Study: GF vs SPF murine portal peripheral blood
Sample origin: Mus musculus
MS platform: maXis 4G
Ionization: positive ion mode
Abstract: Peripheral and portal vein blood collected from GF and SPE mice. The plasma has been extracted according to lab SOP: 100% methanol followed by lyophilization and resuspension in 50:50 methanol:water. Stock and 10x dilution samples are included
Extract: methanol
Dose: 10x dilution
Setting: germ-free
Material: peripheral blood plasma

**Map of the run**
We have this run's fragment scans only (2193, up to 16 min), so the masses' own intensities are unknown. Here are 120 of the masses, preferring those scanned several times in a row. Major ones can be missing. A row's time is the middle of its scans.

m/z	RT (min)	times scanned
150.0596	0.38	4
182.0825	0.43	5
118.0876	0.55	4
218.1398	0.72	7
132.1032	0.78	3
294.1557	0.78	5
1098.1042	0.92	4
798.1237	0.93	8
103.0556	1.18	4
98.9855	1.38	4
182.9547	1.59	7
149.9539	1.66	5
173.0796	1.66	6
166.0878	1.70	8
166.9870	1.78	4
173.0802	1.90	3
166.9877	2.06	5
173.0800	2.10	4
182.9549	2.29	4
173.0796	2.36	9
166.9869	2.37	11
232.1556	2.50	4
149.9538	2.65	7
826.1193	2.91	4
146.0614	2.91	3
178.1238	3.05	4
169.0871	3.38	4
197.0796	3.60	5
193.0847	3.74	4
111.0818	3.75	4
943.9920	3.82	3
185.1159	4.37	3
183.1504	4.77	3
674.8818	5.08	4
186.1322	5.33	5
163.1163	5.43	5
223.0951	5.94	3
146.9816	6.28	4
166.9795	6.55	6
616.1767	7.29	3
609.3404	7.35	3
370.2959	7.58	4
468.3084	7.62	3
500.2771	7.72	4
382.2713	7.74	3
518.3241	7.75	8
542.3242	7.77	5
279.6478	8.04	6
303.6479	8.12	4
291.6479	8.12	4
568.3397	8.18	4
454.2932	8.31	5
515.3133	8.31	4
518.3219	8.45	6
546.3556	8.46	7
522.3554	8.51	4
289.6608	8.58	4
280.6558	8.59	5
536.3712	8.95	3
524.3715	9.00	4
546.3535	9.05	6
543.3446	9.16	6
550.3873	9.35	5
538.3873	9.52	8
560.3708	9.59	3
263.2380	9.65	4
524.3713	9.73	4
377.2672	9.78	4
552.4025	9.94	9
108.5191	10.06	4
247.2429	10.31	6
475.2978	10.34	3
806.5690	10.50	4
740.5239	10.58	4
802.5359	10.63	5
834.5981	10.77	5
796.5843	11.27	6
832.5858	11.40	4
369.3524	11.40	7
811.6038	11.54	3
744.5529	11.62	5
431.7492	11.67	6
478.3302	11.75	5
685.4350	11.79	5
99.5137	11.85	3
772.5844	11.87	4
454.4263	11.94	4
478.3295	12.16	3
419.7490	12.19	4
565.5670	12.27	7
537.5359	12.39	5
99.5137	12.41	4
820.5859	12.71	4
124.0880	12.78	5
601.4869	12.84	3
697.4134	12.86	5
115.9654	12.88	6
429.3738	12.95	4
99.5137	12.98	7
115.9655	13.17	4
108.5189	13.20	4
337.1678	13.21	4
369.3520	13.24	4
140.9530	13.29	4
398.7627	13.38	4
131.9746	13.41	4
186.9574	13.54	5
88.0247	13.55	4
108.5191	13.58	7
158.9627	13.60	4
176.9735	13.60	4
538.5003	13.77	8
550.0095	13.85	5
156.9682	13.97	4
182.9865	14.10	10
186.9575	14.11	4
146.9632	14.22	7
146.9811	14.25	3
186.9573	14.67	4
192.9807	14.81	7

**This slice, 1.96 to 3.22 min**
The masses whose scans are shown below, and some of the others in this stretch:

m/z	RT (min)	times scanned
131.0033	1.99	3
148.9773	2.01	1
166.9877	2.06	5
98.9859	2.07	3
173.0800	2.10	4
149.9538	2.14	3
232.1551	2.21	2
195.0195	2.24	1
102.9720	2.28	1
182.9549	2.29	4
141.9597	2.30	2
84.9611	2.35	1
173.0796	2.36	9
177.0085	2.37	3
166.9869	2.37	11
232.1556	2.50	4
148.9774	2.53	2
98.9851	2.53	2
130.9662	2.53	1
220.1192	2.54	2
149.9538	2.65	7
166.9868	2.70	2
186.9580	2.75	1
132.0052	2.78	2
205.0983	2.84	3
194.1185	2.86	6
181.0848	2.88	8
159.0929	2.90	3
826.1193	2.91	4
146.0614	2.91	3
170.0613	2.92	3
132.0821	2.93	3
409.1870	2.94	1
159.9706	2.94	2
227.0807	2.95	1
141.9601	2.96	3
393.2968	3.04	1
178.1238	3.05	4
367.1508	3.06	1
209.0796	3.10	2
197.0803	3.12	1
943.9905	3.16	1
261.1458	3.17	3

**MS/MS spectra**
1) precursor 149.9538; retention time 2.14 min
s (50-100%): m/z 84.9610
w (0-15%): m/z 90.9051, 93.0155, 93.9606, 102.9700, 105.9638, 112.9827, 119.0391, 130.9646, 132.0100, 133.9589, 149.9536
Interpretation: Reads as inorganic or metal-containing ion.

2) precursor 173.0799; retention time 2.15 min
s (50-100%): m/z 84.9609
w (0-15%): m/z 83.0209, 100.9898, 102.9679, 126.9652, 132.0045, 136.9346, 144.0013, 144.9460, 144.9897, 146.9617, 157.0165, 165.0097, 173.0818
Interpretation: Reads as inorganic or metal-containing ion.

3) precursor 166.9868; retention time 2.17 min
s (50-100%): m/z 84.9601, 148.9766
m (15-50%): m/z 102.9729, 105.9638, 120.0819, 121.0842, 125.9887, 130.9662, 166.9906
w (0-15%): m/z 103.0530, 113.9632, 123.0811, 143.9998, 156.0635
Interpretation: Reads as inorganic or metal-containing ion.

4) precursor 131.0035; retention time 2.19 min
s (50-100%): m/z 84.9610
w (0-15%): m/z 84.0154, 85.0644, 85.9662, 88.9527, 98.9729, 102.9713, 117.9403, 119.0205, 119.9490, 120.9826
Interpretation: Reads as inorganic or metal-containing ion.

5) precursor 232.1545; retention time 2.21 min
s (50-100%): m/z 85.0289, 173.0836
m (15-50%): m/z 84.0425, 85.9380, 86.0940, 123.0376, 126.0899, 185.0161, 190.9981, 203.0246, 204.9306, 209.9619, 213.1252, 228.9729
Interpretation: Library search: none. No confident formula.

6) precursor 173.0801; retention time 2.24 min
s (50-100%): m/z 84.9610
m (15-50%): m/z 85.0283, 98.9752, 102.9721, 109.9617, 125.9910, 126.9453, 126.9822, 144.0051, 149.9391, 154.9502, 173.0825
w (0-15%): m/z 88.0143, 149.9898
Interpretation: Reads as inorganic or metal-containing ion. This scan alone may not settle the call.

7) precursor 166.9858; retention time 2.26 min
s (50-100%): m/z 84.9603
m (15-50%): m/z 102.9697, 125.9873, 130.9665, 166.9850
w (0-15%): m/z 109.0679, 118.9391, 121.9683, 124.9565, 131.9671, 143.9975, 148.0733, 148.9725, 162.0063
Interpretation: Reads as inorganic or metal-containing ion.

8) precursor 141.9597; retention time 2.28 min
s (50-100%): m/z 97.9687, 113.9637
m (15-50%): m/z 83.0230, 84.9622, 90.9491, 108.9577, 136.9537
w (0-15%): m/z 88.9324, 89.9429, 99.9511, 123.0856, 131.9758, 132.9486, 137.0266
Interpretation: Reads as inorganic or metal-containing ion. This scan alone may not settle the call.

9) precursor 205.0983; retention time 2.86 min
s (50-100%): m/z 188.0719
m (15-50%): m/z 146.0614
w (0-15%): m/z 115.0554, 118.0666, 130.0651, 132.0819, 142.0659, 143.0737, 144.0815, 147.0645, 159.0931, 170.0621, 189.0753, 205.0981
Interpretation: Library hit: Tryptophan; C11H12N2O2; [M+H]+; [nH]1cc(CC(N)C(=O)O)c2ccccc12. Alternative with the same formula: O=C(O)CNCc1c[nH]c2ccccc12. Compound class: Indoles and derivatives.
Assigned peaks:
115.0554 = C9H7+
118.0666 = C8H8N+
132.0819 = C9H10N+
142.0659 = C10H8N+
144.0815 = C10H10N+
146.0614 = C9H8NO+
159.0931 = C10H11N2+
170.0621 = C11H8NO+
188.0719 = C11H10NO2+
205.0981 = C11H13N2O2+ (precursor)

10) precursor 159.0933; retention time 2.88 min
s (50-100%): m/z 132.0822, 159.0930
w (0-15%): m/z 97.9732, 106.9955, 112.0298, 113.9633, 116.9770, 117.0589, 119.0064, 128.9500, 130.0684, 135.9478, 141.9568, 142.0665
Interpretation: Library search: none. No confident formula. Neutral losses: HCN to 132.0822.

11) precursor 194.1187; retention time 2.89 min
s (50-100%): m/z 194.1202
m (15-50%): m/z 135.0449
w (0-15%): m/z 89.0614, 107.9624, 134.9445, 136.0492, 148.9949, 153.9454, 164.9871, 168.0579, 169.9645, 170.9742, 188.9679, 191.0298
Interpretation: Best ion formula, uncertain: C11H16NO2+. This scan alone may not settle the call.

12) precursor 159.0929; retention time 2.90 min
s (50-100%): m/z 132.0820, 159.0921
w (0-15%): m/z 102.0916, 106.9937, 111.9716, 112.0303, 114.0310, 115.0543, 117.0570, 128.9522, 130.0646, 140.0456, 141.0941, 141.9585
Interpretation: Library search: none. No confident formula. Neutral losses: HCN to 132.0820.

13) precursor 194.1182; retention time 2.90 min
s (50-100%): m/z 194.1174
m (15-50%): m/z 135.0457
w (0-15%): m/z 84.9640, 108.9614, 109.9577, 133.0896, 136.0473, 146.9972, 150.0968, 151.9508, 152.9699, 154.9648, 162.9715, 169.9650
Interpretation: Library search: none. No confident formula. Neutral losses: C3H9N to 135.0457.

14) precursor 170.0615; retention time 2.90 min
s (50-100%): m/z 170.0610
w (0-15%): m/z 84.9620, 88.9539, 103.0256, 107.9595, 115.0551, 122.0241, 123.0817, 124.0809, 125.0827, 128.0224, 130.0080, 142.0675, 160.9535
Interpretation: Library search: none. No confident formula. Neutral losses: CO to 142.0675.

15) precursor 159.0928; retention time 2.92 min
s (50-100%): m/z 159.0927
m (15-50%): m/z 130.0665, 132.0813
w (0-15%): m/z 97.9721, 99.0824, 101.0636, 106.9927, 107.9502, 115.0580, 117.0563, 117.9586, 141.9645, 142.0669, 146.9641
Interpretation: The ion is C10H11N2+. This scan alone may not settle the call.

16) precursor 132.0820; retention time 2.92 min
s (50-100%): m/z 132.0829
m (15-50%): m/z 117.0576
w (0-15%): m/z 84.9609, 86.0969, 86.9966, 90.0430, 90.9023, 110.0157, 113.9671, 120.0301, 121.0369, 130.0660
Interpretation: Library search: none. No confident formula.

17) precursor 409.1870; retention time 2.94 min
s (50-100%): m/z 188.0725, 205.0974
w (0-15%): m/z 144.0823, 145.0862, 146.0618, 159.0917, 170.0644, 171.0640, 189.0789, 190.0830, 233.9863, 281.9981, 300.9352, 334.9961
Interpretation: The ion is C22H25N4O4+. Class: Indoles and derivatives.
Assigned peaks:
144.0823 = C10H10N+
146.0618 = C9H8NO+
188.0725 = C11H10NO2+
189.0789 = C9H9N4O+

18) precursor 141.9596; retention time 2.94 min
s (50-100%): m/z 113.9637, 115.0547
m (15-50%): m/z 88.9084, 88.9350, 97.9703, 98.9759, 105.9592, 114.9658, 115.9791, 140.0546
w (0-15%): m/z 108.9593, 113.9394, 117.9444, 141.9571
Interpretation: Reads as inorganic or metal-containing ion.

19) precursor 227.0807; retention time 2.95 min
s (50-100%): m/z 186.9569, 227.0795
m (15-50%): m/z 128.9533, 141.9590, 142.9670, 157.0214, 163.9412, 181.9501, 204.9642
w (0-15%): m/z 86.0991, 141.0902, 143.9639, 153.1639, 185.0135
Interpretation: Best ion formula, uncertain: C11H12N2NaO2+. Another ion of the same compound would help confirm this. Some main peaks are unassigned, so the spectrum may be mixed.

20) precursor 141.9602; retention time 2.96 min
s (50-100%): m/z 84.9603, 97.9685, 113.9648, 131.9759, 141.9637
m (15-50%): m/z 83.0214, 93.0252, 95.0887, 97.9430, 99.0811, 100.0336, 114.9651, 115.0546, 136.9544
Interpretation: Reads as inorganic or metal-containing ion.

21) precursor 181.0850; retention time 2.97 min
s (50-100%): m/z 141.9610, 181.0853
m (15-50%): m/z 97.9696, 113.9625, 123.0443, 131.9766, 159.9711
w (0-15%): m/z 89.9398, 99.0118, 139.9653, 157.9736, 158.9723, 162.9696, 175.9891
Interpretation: Reads as inorganic or metal-containing ion.

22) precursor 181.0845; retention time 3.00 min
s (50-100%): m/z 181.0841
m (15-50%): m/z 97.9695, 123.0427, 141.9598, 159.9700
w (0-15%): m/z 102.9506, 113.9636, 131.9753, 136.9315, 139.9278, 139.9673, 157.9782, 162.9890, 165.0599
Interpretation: Reads as inorganic or metal-containing ion. This scan alone may not settle the call.

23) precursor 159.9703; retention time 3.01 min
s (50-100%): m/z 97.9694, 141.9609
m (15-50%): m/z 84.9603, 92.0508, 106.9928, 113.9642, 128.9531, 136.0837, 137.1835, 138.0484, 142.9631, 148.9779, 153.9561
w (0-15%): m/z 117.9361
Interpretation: Best ion formula, uncertain: C4H2NO4S+. Some main peaks are unassigned, so the spectrum may be mixed.

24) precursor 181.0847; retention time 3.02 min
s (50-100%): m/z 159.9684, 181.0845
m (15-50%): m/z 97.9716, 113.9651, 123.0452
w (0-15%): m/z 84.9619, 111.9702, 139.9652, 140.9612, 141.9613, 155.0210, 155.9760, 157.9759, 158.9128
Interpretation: Reads as inorganic or metal-containing ion. This scan alone may not settle the call.

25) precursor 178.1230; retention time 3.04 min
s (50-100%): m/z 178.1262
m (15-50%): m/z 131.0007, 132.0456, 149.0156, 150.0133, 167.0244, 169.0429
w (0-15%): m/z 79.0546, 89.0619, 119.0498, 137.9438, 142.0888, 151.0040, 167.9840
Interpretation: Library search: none. No confident formula. Neutral losses: C3H9N to 119.0498.

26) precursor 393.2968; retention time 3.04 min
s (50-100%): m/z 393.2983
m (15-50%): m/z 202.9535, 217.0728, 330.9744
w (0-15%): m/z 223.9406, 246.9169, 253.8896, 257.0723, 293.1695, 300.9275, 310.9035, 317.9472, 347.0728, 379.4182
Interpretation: Best ion formula, uncertain: C22H42NaO4+. Another ion of the same compound would help confirm this. Some main peaks are unassigned, so the spectrum may be mixed.

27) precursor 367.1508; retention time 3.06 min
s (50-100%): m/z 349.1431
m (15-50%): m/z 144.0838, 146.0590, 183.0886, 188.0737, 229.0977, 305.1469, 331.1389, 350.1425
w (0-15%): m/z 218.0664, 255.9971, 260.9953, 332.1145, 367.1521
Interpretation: Ion C17H23N2O7+, likely [M+H]+ of C17H22N2O7; structure open. This scan alone may not settle the call.
Assigned peaks:
183.0886 = C6H15O6+
218.0664 = C8H12NO6+
229.0977 = C13H13N2O2+
332.1145 = C17H18NO6+
349.1431 = C17H21N2O6+
367.1521 = C17H23N2O7+ (precursor)

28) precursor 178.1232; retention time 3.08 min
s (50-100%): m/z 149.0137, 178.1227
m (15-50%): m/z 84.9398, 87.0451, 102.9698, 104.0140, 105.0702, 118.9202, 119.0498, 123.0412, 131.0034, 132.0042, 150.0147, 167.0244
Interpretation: Best ion formula, uncertain: C11H16NO+. This spectrum alone may not be enough to confirm it. Some main peaks are unassigned, so the spectrum may be mixed.

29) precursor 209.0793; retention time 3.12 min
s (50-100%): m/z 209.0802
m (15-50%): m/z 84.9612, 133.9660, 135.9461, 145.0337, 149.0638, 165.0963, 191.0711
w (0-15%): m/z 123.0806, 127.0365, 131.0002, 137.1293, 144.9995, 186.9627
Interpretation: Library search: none. No confident formula. Neutral losses: H2O to 191.0711, C3H2O3 to 123.0806.

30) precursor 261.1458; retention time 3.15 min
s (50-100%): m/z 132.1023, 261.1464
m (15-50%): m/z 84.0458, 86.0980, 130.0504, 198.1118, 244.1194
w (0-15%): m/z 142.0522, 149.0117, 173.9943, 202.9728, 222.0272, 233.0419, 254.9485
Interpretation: Ion C11H21N2O5+, likely [M+H]+ of C11H20N2O5; structure open. Class: Carboxylic acids and derivatives. This scan alone may not settle the call.
Assigned peaks:
84.0458 = C4H6NO+
86.0980 = C5H12N+
130.0504 = C5H8NO3+
132.1023 = C6H14NO2+
244.1194 = C11H18NO5+
261.1464 = C11H21N2O5+ (precursor)
Ranked candidates for C11H20N2O5 [M+H]+:
0.39 gamma-Glutamylleucine, CC(C)CC(NC(=O)CCC(N)C(=O)O)C(=O)O
0.21 gamma-Glu-Ile, CCC(C)C(NC(=O)CCC(N)C(=O)O)C(=O)O
0.05 Glu-Leu, CC(C)CC(NC(=O)C(N)CCC(=O)O)C(=O)O
0.04 2-[[(4S)-4-amino-4-carboxybutanoyl]amino]hexanoic acid, CCCCC(NC(=O)CCC(N)C(=O)O)C(=O)O
0.31 other

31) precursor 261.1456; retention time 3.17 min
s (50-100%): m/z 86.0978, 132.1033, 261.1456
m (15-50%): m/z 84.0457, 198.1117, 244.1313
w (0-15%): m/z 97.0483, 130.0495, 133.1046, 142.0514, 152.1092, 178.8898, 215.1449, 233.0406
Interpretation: Ion C11H21N2O5+, likely [M+H]+ of C11H20N2O5; structure open. Class: Carboxylic acids and derivatives.
Assigned peaks:
84.0457 = C4H6NO+
86.0978 = C5H12N+
132.1033 = C6H14NO2+
142.0514 = C6H8NO3+
261.1456 = C11H21N2O5+ (precursor)
Ranked candidates for C11H20N2O5 [M+H]+:
0.44 gamma-Glutamylleucine, CC(C)CC(NC(=O)CCC(N)C(=O)O)C(=O)O
0.24 gamma-Glu-Ile, CCC(C)C(NC(=O)CCC(N)C(=O)O)C(=O)O
0.06 Glu-Leu, CC(C)CC(NC(=O)C(N)CCC(=O)O)C(=O)O
0.05 2-[[(4S)-4-amino-4-carboxybutanoyl]amino]hexanoic acid, CCCCC(NC(=O)CCC(N)C(=O)O)C(=O)O
0.21 other

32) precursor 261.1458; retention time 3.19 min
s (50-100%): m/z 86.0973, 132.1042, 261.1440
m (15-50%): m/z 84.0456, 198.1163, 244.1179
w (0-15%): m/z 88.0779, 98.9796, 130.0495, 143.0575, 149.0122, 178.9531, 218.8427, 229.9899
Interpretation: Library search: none. No confident formula. Neutral losses: C5H7NO3 to 132.1042.

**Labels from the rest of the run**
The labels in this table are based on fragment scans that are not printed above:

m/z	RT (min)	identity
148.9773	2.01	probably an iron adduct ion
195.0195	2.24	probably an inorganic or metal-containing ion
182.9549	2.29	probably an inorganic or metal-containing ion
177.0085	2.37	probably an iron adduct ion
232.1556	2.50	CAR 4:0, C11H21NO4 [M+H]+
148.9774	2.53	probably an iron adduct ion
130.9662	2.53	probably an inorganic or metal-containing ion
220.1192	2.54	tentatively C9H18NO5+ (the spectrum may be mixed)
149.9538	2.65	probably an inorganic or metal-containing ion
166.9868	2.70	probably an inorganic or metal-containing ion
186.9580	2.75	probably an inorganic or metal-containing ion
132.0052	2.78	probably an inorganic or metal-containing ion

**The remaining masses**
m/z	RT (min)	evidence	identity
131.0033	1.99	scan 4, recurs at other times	probably an inorganic or metal-containing ion (perhaps background, or a peak's tail)
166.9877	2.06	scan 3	probably an inorganic or metal-containing ion
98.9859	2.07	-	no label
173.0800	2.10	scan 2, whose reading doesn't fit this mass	no label
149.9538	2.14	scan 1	probably an inorganic or metal-containing ion
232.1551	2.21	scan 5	no label
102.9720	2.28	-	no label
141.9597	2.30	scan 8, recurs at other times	probably an inorganic or metal-containing ion (perhaps background, or a peak's tail)
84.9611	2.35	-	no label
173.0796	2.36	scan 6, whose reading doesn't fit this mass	no label
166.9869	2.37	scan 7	probably an inorganic or metal-containing ion
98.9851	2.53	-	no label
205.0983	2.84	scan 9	putatively Tryptophan or an isomer, C11H12N2O2 [M+H]+
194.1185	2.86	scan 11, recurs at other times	tentatively C11H16NO2+ (perhaps background, or a peak's tail)
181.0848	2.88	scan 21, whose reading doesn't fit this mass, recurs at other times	no label (perhaps background, or a peak's tail)
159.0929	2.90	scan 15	probably C10H11N2+
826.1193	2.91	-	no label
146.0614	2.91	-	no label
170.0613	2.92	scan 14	no label
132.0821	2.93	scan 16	no label
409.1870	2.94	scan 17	C22H25N4O4+
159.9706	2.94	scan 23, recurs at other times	tentatively C4H2NO4S+ (the spectrum may be mixed) (perhaps background, or a peak's tail)
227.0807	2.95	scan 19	tentatively C11H12N2NaO2+ (the spectrum may be mixed)
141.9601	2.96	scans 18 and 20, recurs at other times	probably an inorganic or metal-containing ion (perhaps background, or a peak's tail)
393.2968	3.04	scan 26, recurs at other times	tentatively C22H42NaO4+ (the spectrum may be mixed) (perhaps background, or a peak's tail)
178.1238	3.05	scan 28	tentatively C11H16NO+ (the spectrum may be mixed)
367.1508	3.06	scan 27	probably C17H22N2O7 [M+H]+
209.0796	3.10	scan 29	no label
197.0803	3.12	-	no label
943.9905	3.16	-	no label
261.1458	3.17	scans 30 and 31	probably C11H20N2O5 [M+H]+